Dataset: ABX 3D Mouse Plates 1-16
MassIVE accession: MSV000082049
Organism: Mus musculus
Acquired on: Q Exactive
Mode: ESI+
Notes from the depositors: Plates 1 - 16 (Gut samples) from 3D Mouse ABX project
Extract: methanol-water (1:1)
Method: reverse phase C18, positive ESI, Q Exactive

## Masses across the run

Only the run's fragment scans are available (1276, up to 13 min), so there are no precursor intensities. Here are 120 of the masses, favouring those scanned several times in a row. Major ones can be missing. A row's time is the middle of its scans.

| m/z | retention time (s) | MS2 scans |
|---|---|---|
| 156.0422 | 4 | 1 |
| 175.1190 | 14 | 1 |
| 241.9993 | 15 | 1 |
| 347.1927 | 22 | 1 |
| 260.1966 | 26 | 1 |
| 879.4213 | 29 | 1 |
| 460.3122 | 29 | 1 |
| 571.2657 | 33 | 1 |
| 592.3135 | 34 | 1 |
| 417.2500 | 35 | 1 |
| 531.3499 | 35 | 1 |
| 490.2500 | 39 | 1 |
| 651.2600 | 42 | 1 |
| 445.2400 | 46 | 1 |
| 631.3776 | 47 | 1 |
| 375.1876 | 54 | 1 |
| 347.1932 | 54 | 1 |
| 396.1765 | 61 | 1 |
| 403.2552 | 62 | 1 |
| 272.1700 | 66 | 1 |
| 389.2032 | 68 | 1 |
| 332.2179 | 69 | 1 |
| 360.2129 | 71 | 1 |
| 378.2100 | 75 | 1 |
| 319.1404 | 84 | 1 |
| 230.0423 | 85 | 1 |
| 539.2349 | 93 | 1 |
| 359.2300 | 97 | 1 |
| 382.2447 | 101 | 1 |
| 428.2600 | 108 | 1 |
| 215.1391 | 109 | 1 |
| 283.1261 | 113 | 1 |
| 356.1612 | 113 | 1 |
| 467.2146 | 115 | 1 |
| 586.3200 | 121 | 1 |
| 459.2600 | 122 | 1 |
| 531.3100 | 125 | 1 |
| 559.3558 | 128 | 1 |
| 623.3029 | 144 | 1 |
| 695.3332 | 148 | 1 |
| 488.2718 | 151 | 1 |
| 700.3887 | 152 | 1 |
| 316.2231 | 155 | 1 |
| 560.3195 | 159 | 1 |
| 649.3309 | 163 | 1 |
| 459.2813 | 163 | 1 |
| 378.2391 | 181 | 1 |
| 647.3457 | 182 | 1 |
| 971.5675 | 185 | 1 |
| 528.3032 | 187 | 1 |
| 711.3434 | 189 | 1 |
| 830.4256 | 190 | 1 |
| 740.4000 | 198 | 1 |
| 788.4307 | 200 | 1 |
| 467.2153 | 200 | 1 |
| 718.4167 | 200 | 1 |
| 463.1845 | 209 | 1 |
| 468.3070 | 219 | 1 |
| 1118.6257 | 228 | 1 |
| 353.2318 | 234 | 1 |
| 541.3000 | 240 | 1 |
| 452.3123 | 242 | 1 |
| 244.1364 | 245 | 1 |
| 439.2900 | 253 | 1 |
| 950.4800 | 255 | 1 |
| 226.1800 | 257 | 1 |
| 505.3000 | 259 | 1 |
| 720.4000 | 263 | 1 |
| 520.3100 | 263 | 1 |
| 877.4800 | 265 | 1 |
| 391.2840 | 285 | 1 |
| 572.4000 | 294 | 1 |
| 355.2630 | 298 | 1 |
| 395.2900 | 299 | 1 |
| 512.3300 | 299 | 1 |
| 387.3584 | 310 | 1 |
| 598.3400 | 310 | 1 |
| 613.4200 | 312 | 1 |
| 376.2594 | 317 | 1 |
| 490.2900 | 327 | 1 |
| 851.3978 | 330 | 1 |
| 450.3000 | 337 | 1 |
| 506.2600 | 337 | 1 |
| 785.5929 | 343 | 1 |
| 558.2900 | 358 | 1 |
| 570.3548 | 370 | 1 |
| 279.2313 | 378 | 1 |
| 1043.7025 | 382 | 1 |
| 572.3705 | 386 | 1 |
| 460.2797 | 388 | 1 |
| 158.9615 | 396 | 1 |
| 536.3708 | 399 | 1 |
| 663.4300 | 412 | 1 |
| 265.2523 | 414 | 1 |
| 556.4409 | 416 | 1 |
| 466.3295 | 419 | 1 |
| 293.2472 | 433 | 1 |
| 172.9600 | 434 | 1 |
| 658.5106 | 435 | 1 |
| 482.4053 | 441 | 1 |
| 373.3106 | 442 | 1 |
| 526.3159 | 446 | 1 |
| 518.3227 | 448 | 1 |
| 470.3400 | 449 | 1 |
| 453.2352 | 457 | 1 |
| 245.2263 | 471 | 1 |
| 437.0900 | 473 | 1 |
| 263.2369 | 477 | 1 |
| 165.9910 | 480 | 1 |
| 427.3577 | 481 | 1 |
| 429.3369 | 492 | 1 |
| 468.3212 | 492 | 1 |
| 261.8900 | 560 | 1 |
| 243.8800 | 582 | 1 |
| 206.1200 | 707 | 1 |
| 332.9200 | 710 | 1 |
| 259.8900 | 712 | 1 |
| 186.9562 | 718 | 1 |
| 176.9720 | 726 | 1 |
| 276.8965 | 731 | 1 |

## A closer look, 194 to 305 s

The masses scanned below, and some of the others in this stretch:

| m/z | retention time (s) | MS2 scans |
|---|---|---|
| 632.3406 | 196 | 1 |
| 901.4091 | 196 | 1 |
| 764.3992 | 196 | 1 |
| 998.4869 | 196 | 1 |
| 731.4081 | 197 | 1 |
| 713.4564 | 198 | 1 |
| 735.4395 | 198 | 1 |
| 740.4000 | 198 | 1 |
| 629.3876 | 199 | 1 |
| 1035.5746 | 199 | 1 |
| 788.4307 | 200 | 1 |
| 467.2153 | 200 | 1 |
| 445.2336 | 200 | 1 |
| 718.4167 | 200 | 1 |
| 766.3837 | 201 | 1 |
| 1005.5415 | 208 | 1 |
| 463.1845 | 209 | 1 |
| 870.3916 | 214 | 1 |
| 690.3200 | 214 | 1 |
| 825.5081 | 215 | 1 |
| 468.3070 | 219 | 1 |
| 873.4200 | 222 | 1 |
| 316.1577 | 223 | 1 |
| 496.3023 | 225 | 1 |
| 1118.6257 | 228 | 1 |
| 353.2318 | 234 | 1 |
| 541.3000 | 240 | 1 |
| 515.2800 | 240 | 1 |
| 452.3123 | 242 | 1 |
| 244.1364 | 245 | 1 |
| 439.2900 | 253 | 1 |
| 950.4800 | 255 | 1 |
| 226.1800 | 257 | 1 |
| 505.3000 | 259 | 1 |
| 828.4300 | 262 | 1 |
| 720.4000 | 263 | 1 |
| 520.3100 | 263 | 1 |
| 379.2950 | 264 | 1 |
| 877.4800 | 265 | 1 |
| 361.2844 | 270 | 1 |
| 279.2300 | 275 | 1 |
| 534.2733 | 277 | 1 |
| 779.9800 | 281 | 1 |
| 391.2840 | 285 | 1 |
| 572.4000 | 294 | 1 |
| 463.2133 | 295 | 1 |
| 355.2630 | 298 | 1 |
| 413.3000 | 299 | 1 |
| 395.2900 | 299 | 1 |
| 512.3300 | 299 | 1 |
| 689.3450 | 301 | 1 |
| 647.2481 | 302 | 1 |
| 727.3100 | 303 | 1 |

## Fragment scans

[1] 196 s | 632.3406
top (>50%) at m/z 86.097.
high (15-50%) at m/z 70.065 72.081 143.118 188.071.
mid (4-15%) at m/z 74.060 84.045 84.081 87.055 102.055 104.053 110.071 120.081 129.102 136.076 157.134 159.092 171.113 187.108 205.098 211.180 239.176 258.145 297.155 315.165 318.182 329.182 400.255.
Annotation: Best ion formula, uncertain: C30H46N7O8+.
Peak assignments: m/z 70.065 C4H8N+; m/z 72.081 C4H10N+; m/z 74.060 C3H8NO+; m/z 84.045 C4H6NO+; m/z 84.081 C5H10N+; m/z 86.097 C5H12N+; m/z 87.055 C3H7N2O+; m/z 102.055 C4H8NO2+; m/z 110.071 C5H8N3+; m/z 120.081 C8H10N+; m/z 129.102 C6H13N2O+; m/z 136.076 C8H10NO+; m/z 143.118 C7H15N2O+; m/z 157.134 C8H17N2O+; m/z 159.092 C10H11N2+; m/z 171.113 C8H15N2O2+; m/z 187.108 C8H15N2O3+; m/z 188.071 C11H10NO2+; m/z 205.098 C11H13N2O2+; m/z 211.180 C12H23N2O+; m/z 239.176 C13H23N2O2+; m/z 258.145 C11H20N3O4+; m/z 318.182 C17H24N3O3+; m/z 329.182 C14H25N4O5+; m/z 400.255 C18H34N5O5+

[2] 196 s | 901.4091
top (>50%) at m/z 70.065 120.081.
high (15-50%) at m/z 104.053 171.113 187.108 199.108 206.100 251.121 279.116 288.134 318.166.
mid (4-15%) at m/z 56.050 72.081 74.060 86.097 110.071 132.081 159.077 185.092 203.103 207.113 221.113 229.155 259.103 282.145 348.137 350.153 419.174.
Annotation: Best ion formula, uncertain: C42H61N8O12S+.
Peak assignments: m/z 56.050 C3H6N+; m/z 70.065 C4H8N+; m/z 72.081 C4H10N+; m/z 74.060 C3H8NO+; m/z 86.097 C5H12N+; m/z 104.053 C4H10NS+; m/z 110.071 C5H8N3+; m/z 120.081 C8H10N+; m/z 132.081 C9H10N+; m/z 159.077 C6H11N2O3+; m/z 171.113 C8H15N2O2+; m/z 187.108 C8H15N2O3+; m/z 203.103 C8H15N2O4+; m/z 221.113 C8H17N2O5+; m/z 229.155 C11H21N2O3+; m/z 282.145 C13H20N3O4+; m/z 318.166 C13H24N3O6+
Ranked candidates for C42H60N8O12S [M+H]+: CSCCC(N)C(=O)NC(Cc1ccccc1)C(=O)NC(C)C(=O)NC(CO)C(=O)NC(Cc1ccccc1)C(=O)N1CCCC1C(=O)NC(C(=O)NC(C(=O)O)C(C)O)C(C)O (in silico), p=0.12; other, p=0.88

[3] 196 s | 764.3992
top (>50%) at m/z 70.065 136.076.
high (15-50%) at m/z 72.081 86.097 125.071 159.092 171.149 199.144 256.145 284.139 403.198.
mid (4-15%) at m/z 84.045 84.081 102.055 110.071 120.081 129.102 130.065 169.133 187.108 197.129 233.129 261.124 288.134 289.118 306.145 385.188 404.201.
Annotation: Likely CC(C)C(N)C(=O)NC(C(=O)NC(Cc1ccc(O)cc1)C(=O)N1CCCC1C(=O)NC(Cc1c[nH]c2ccccc12)C(=O)NC(C(=O)O)C(C)O)C(C)C or a close isomer (C39H53N7O9, [M+H]+).
Peak assignments: m/z 70.065 C4H8N+; m/z 72.081 C4H10N+; m/z 84.045 C4H6NO+; m/z 84.081 C5H10N+; m/z 86.097 C5H12N+; m/z 102.055 C4H8NO2+; m/z 110.071 C5H8N3+; m/z 120.081 C8H10N+; m/z 125.071 C6H9N2O+; m/z 129.102 C6H13N2O+; m/z 130.065 C9H8N+; m/z 136.076 C8H10NO+; m/z 159.092 C10H11N2+; m/z 169.133 C9H17N2O+; m/z 171.149 C9H19N2O+; m/z 187.108 C8H15N2O3+; m/z 197.129 C10H17N2O2+; m/z 199.144 C10H19N2O2+; m/z 233.129 C13H17N2O2+; m/z 256.145 C15H18N3O+; m/z 261.124 C14H17N2O3+; m/z 284.139 C16H18N3O2+; m/z 288.134 C15H18N3O3+; m/z 289.118 C15H17N2O4+; m/z 306.145 C15H20N3O4+; m/z 385.188 C20H25N4O4+

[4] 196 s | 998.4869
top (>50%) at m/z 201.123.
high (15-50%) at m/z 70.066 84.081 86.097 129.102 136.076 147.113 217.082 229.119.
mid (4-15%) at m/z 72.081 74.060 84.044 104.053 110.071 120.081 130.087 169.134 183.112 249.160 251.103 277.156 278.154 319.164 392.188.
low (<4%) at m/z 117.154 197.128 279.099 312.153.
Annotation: Best ion formula, uncertain: C44H72N9O15S+.
Peak assignments: m/z 70.066 C4H8N+; m/z 72.081 C4H10N+; m/z 74.060 C3H8NO+; m/z 84.044 C4H6NO+; m/z 84.081 C5H10N+; m/z 86.097 C5H12N+; m/z 104.053 C4H10NS+; m/z 110.071 C5H8N3+; m/z 120.081 C8H10N+; m/z 129.102 C6H13N2O+; m/z 130.087 C6H12NO2+; m/z 136.076 C8H10NO+; m/z 147.113 C6H15N2O2+; m/z 169.134 C9H17N2O+; m/z 201.123 C9H17N2O3+

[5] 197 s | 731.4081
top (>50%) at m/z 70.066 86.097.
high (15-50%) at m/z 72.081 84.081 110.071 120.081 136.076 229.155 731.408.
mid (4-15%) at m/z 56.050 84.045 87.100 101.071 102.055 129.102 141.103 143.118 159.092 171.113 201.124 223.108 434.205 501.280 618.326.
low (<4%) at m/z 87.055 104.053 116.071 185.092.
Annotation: Tentatively CC(C)CC(N)C(=O)N1CCCC1C(=O)NC(Cc1ccccc1)C(=O)NC(CC(N)=O)C(=O)NC(CCC(N)=O)C(=O)NC(CC(C)C)C(=O)O or a related isomer (C35H54N8O9, [M+H]+). A better scan would help confirm this.
Peak assignments: m/z 56.050 C3H6N+; m/z 70.066 C4H8N+; m/z 72.081 C4H10N+; m/z 84.045 C4H6NO+; m/z 84.081 C5H10N+; m/z 86.097 C5H12N+; m/z 101.071 C4H9N2O+; m/z 102.055 C4H8NO2+; m/z 110.071 C5H8N3+; m/z 120.081 C8H10N+; m/z 129.102 C6H13N2O+; m/z 136.076 C8H10NO+; m/z 141.103 C7H13N2O+; m/z 143.118 C7H15N2O+; m/z 159.092 C10H11N2+; m/z 171.113 C8H15N2O2+; m/z 201.124 C9H17N2O3+; m/z 223.108 C11H15N2O3+; m/z 229.155 C11H21N2O3+; m/z 618.326 C29H44N7O8+; m/z 731.408 C35H55N8O9+ (precursor)
Ranked candidates for C35H54N8O9 [M+H]+: CC(C)CC(N)C(=O)N1CCCC1C(=O)NC(Cc1ccccc1)C(=O)NC(CC(N)=O)C(=O)NC(CCC(N)=O)C(=O)NC(CC(C)C)C(=O)O, p=0.22; other, p=0.78

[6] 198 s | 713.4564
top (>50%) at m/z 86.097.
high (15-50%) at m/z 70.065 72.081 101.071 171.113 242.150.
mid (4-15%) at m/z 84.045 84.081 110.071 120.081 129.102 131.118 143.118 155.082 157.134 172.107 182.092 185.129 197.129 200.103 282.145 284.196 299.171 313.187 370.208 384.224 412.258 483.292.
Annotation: Best ion formula, uncertain: C33H61N8O9+.
Peak assignments: m/z 70.065 C4H8N+; m/z 72.081 C4H10N+; m/z 84.045 C4H6NO+; m/z 84.081 C5H10N+; m/z 86.097 C5H12N+; m/z 101.071 C4H9N2O+; m/z 110.071 C5H8N3+; m/z 120.081 C8H10N+; m/z 129.102 C6H13N2O+; m/z 131.118 C6H15N2O+; m/z 143.118 C7H15N2O+; m/z 155.082 C7H11N2O2+; m/z 157.134 C8H17N2O+; m/z 171.113 C8H15N2O2+; m/z 172.107 C7H14N3O2+; m/z 182.092 C8H12N3O2+; m/z 185.129 C9H17N2O2+; m/z 197.129 C10H17N2O2+; m/z 200.103 C8H14N3O3+; m/z 242.150 C11H20N3O3+; m/z 282.145 C13H20N3O4+; m/z 284.196 C14H26N3O3+; m/z 483.292 C22H39N6O6+

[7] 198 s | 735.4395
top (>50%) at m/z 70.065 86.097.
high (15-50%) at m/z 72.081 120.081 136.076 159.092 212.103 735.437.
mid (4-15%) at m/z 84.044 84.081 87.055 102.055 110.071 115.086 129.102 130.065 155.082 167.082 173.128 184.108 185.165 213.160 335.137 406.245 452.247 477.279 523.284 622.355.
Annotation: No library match. No confident formula. Low-mass fragments fit 167.082 C8H11N2O2+, 159.092 C10H11N2+, 155.082 C7H11N2O2+, 136.076 C8H10NO+, 130.065 C9H8N+, 129.102 C6H13N2O+, 120.081 C8H10N+, 115.086 C5H11N2O+, 110.071 C5H8N3+, 102.055 C4H8NO2+, 87.055 C3H7N2O+, 86.097 C5H12N+, 84.081 C5H10N+, 84.044 C4H6NO+, 72.081 C4H10N+, 70.065 C4H8N+. Possible markers: 159.092 (tryptophan immonium), 136.076 (tyrosine immonium), 120.081 (phenylalanine immonium).

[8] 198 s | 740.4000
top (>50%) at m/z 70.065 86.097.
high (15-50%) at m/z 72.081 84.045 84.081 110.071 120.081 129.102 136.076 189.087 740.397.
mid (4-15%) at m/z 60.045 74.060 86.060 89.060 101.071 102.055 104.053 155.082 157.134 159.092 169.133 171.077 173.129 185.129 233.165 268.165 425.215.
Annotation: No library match. No confident formula. Low-mass fragments fit 159.092 C10H11N2+, 136.076 C8H10NO+, 129.102 C6H13N2O+, 120.081 C8H10N+, 110.071 C5H8N3+, 102.055 C4H8NO2+, 101.071 C4H9N2O+, 86.097 C5H12N+, 86.060 C4H8NO+, 84.081 C5H10N+, 84.045 C4H6NO+, 72.081 C4H10N+, 70.065 C4H8N+, 60.045 C2H6NO+. Possible markers: 136.076 (tyrosine immonium), 120.081 (phenylalanine immonium), 110.071 (histidine immonium).

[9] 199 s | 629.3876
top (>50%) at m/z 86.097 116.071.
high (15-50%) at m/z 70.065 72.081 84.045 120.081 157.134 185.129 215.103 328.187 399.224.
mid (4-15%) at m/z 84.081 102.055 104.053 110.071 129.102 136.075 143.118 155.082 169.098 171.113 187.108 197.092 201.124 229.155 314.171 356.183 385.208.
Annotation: Best ion formula, uncertain: C29H53N6O9+. A better scan would help confirm this.
Peak assignments: m/z 70.065 C4H8N+; m/z 72.081 C4H10N+; m/z 84.045 C4H6NO+; m/z 84.081 C5H10N+; m/z 86.097 C5H12N+; m/z 102.055 C4H8NO2+; m/z 110.071 C5H8N3+; m/z 116.071 C5H10NO2+; m/z 120.081 C8H10N+; m/z 129.102 C6H13N2O+; m/z 136.075 C8H10NO+; m/z 143.118 C7H15N2O+; m/z 155.082 C7H11N2O2+; m/z 157.134 C8H17N2O+; m/z 169.098 C8H13N2O2+; m/z 171.113 C8H15N2O2+; m/z 185.129 C9H17N2O2+; m/z 187.108 C8H15N2O3+; m/z 197.092 C9H13N2O3+; m/z 201.124 C9H17N2O3+; m/z 215.103 C9H15N2O4+; m/z 229.155 C11H21N2O3+; m/z 314.171 C14H24N3O5+; m/z 328.187 C15H26N3O5+; m/z 356.183 C16H26N3O6+; m/z 385.208 C17H29N4O6+; m/z 399.224 C18H31N4O6+

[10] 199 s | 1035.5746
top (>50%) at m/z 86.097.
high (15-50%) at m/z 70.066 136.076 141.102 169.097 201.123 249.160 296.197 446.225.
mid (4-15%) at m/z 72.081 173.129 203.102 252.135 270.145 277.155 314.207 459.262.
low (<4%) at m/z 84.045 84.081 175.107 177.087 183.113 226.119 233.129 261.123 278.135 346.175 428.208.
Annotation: Best ion formula, uncertain: C48H79N10O15+.
Peak assignments: m/z 70.066 C4H8N+; m/z 72.081 C4H10N+; m/z 86.097 C5H12N+; m/z 136.076 C8H10NO+; m/z 141.102 C7H13N2O+; m/z 169.097 C8H13N2O2+; m/z 173.129 C8H17N2O2+; m/z 201.123 C9H17N2O3+; m/z 203.102 C8H15N2O4+; m/z 249.160 C14H21N2O2+; m/z 252.135 C12H18N3O3+; m/z 277.155 C15H21N2O3+; m/z 296.197 C15H26N3O3+; m/z 314.207 C15H28N3O4+

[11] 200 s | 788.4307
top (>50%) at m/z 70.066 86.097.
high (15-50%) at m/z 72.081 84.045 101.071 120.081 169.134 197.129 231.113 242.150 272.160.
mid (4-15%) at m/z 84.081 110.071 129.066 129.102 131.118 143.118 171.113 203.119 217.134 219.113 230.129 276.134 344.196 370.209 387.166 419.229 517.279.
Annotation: Ion C37H58N9O10+, likely [M+H]+ of C37H57N9O10; structure open. Class: Polypeptides.
Peak assignments: m/z 70.066 C4H8N+; m/z 72.081 C4H10N+; m/z 84.045 C4H6NO+; m/z 84.081 C5H10N+; m/z 86.097 C5H12N+; m/z 101.071 C4H9N2O+; m/z 110.071 C5H8N3+; m/z 120.081 C8H10N+; m/z 129.066 C5H9N2O2+; m/z 129.102 C6H13N2O+; m/z 131.118 C6H15N2O+; m/z 143.118 C7H15N2O+; m/z 169.134 C9H17N2O+; m/z 171.113 C8H15N2O2+; m/z 197.129 C10H17N2O2+; m/z 203.119 C12H15N2O+; m/z 217.134 C13H17N2O+; m/z 219.113 C12H15N2O2+; m/z 230.129 C13H16N3O+; m/z 231.113 C13H15N2O2+; m/z 242.150 C11H20N3O3+; m/z 272.160 C12H22N3O4+; m/z 276.134 C14H18N3O3+; m/z 344.196 C19H26N3O3+

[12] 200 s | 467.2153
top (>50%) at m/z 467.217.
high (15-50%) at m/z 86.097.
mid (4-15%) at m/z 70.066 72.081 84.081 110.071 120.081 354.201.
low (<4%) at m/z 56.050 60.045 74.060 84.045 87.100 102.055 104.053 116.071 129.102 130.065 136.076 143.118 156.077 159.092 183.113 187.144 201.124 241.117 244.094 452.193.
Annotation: [M+Na]+ of C24H32N2O6; best candidate, uncertain: JBIR-94, COc1cc(CCC(=O)NCCCCNC(=O)CCc2ccc(O)c(OC)c2)ccc1O. Another ion of the same compound would help confirm this.
Peak assignments: m/z 70.066 C4H8N+; m/z 72.081 C4H10N+; m/z 84.045 C4H6NO+; m/z 84.081 C5H10N+; m/z 86.097 C5H12N+; m/z 102.055 C4H8NO2+; m/z 116.071 C5H10NO2+; m/z 120.081 C8H10N+; m/z 129.102 C6H13N2O+; m/z 130.065 C9H8N+; m/z 136.076 C8H10NO+; m/z 159.092 C10H11N2+; m/z 201.124 C9H17N2O3+; m/z 241.117 C9H18N2NaO4+; m/z 244.094 C12H15NNaO3+; m/z 467.217 C24H32N2NaO6+ (precursor)

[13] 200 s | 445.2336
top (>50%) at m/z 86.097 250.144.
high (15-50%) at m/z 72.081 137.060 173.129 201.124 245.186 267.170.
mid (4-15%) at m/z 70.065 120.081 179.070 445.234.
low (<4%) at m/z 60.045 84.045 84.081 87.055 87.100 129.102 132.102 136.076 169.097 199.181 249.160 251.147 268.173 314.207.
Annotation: Elutes with scan 12, and together they fit one molecule, C24H32N2O6, as [M+Na]+ there and [M+H]+ here. [M+H]+ of C24H32N2O6; best candidate, uncertain: JBIR-94, COc1cc(CCC(=O)NCCCCNC(=O)CCc2ccc(O)c(OC)c2)ccc1O.
Peak assignments: m/z 70.065 C4H8N+; m/z 72.081 C4H10N+; m/z 86.097 C5H12N+; m/z 120.081 C8H10N+; m/z 137.060 C8H9O2+; m/z 173.129 C8H17N2O2+; m/z 179.070 C10H11O3+; m/z 201.124 C9H17N2O3+; m/z 245.186 C12H25N2O3+; m/z 250.144 C14H20NO3+; m/z 267.170 C14H23N2O3+; m/z 445.234 C24H33N2O6+ (precursor)
Ranked candidates for C24H32N2O6 [M+H]+: JBIR-94, COc1cc(CCC(=O)NCCCCNC(=O)CCc2ccc(O)c(OC)c2)ccc1O, p=0.61; COc1ccc(CCC(=O)NCCCCNC(=O)CCc2ccc(OC)c(O)c2)cc1O (in silico), p=0.03; other, p=0.36

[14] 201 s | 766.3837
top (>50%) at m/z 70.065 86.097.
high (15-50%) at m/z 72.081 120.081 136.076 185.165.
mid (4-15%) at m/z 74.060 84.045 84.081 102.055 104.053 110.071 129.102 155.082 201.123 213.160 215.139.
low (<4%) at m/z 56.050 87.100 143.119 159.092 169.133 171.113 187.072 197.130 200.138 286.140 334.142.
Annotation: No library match. No confident formula. Low-mass fragments fit 155.082 C7H11N2O2+, 136.076 C8H10NO+, 129.102 C6H13N2O+, 120.081 C8H10N+, 110.071 C5H8N3+, 102.055 C4H8NO2+, 86.097 C5H12N+, 84.081 C5H10N+, 84.045 C4H6NO+, 72.081 C4H10N+, 70.065 C4H8N+. Possible markers: 136.076 (tyrosine immonium), 120.081 (phenylalanine immonium), 86.097 (leucine or isoleucine immonium).

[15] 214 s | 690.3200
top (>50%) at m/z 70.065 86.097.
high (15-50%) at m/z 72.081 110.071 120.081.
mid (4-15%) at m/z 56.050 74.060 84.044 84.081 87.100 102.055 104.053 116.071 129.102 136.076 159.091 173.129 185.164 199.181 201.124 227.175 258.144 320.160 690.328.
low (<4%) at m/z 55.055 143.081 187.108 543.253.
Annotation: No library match. No confident formula. Low-mass fragments fit 173.129 C8H17N2O2+, 159.091 C10H11N2+, 136.076 C8H10NO+, 129.102 C6H13N2O+, 120.081 C8H10N+, 116.071 C5H10NO2+, 110.071 C5H8N3+, 102.055 C4H8NO2+, 86.097 C5H12N+, 84.081 C5H10N+, 84.044 C4H6NO+, 74.060 C3H8NO+, 72.081 C4H10N+, 70.065 C4H8N+, 56.050 C3H6N+. Possible markers: 120.081 (phenylalanine immonium), 110.071 (histidine immonium), 86.097 (leucine or isoleucine immonium).

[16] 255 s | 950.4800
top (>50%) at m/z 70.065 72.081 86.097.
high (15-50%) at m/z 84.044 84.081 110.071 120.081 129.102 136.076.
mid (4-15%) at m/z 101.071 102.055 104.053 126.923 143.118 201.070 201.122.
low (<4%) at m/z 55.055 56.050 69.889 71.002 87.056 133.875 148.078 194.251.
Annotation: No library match. No confident formula. Low-mass fragments fit 129.102 C6H13N2O+, 120.081 C8H10N+, 110.071 C5H8N3+, 102.055 C4H8NO2+, 101.071 C4H9N2O+, 86.097 C5H12N+, 84.081 C5H10N+, 84.044 C4H6NO+, 72.081 C4H10N+, 70.065 C4H8N+. Possible markers: 120.081 (phenylalanine immonium), 110.071 (histidine immonium), 86.097 (leucine or isoleucine immonium).

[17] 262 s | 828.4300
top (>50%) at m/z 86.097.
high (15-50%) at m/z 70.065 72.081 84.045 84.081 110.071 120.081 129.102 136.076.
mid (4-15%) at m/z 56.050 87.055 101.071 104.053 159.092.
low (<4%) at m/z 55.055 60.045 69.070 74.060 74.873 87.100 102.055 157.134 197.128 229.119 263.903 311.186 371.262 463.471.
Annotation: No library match. No confident formula. Low-mass fragments fit 159.092 C10H11N2+, 136.076 C8H10NO+, 129.102 C6H13N2O+, 120.081 C8H10N+, 110.071 C5H8N3+, 101.071 C4H9N2O+, 86.097 C5H12N+, 84.081 C5H10N+, 84.045 C4H6NO+, 72.081 C4H10N+, 70.065 C4H8N+, 56.050 C3H6N+. Possible markers: 136.076 (tyrosine immonium), 120.081 (phenylalanine immonium), 110.071 (histidine immonium).

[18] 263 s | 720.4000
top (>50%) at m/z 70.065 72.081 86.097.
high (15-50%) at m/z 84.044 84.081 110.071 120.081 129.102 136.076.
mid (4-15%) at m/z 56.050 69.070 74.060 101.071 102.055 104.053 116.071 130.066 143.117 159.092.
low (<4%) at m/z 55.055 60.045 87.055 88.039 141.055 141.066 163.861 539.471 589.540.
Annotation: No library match. Formula candidates: C44H54N3O6+ 0.10. Low-mass fragments fit 159.092 C10H11N2+, 136.076 C8H10NO+, 129.102 C6H13N2O+, 120.081 C8H10N+, 110.071 C5H8N3+, 102.055 C4H8NO2+, 101.071 C4H9N2O+, 86.097 C5H12N+, 84.081 C5H10N+, 84.044 C4H6NO+, 74.060 C3H8NO+, 72.081 C4H10N+, 70.065 C4H8N+. Possible markers: 136.076 (tyrosine immonium), 120.081 (phenylalanine immonium), 110.071 (histidine immonium).

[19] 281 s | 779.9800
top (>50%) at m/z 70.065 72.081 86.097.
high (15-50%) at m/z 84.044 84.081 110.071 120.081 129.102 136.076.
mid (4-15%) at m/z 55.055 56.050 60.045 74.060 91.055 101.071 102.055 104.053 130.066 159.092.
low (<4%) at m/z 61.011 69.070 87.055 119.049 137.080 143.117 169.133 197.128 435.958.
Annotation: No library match. No confident formula. Low-mass fragments fit 159.092 C10H11N2+, 136.076 C8H10NO+, 130.066 C9H8N+, 129.102 C6H13N2O+, 120.081 C8H10N+, 110.071 C5H8N3+, 102.055 C4H8NO2+, 101.071 C4H9N2O+, 91.055 C7H7+, 86.097 C5H12N+, 84.081 C5H10N+, 84.044 C4H6NO+, 72.081 C4H10N+, 70.065 C4H8N+, 60.045 C2H6NO+, 56.050 C3H6N+, 55.055 C4H7+. Possible markers: 136.076 (tyrosine immonium), 120.081 (phenylalanine immonium), 110.071 (histidine immonium).

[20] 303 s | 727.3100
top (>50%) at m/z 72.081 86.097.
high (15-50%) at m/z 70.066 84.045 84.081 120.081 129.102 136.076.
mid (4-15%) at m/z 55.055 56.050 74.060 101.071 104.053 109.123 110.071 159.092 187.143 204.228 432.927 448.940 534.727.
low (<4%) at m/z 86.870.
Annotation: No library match. No confident formula. Low-mass fragments fit 159.092 C10H11N2+, 136.076 C8H10NO+, 129.102 C6H13N2O+, 120.081 C8H10N+, 110.071 C5H8N3+, 86.097 C5H12N+, 84.081 C5H10N+, 84.045 C4H6NO+, 72.081 C4H10N+, 70.066 C4H8N+, 56.050 C3H6N+. Possible markers: 136.076 (tyrosine immonium), 120.081 (phenylalanine immonium), 86.097 (leucine or isoleucine immonium).

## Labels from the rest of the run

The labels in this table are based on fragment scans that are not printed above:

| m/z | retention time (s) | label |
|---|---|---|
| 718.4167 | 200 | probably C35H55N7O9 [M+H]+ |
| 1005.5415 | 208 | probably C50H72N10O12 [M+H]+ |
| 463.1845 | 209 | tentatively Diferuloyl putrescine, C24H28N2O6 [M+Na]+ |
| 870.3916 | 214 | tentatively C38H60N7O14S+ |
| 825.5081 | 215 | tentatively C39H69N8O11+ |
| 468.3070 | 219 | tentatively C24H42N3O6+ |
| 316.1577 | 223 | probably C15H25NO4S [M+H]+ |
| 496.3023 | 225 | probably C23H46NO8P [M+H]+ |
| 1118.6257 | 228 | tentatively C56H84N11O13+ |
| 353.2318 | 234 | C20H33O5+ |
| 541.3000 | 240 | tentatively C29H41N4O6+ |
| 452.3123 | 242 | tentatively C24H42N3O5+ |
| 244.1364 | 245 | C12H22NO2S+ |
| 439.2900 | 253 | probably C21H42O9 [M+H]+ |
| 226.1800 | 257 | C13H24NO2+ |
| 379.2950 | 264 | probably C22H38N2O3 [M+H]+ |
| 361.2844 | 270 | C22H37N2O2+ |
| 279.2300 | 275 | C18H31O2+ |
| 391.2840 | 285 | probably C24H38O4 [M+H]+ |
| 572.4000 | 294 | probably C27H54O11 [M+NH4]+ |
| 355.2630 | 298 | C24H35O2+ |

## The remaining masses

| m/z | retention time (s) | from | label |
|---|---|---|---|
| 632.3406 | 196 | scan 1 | tentatively C30H46N7O8+ |
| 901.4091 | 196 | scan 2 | tentatively C42H61N8O12S+ |
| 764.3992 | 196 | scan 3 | likely CC(C)C(N)C(=O)NC(C(=O)NC(Cc1ccc(O)cc1)C(=O)N1CCCC1C(=O)NC(Cc1c[nH]c2ccccc12)C(=O)NC(C(=O)O)C(C)O)C(C)C or an isomer, C39H53N7O9 [M+H]+ |
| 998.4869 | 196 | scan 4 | tentatively C44H72N9O15S+ |
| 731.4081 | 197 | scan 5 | tentatively CC(C)CC(N)C(=O)N1CCCC1C(=O)NC(Cc1ccccc1)C(=O)NC(CC(N)=O)C(=O)NC(CCC(N)=O)C(=O)NC(CC(C)C)C(=O)O or an isomer, C35H54N8O9 [M+H]+ |
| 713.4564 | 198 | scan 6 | tentatively C33H61N8O9+ |
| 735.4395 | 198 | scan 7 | unlabelled |
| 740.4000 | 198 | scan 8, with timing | probably [M+Na]+ of the molecule that gives 718.4167 (C35H55N7O9) |
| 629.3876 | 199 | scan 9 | tentatively C29H53N6O9+ |
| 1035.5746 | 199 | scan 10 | tentatively C48H79N10O15+ |
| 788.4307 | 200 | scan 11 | probably C37H57N9O10 [M+H]+ |
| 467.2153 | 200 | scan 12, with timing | probably [M+Na]+ of the molecule that gives 445.2336 (tentatively JBIR-94) |
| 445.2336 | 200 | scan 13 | tentatively JBIR-94, C24H32N2O6 [M+H]+ |
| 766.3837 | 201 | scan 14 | unlabelled |
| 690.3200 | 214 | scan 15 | unlabelled |
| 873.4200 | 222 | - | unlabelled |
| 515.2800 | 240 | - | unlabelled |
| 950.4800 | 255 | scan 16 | unlabelled |
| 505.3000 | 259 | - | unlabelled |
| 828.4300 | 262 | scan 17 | unlabelled |
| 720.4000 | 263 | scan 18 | unlabelled |
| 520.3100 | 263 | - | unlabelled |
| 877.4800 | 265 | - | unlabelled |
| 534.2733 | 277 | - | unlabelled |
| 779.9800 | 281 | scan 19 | unlabelled |
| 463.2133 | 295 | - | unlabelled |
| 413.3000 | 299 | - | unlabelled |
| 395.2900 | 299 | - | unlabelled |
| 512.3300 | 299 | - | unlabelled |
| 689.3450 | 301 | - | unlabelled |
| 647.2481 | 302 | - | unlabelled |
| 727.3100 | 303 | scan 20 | unlabelled |

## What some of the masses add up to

- At 200 s, 2 masses probably come from one molecule, tentatively JBIR-94 (C24H32N2O6): 445.2336 [M+H]+ and 467.2153 [M+Na]+.
- At 200 s, 2 masses probably come from one molecule, C35H55N7O9: 718.4167 [M+H]+ and 740.4000 [M+Na]+.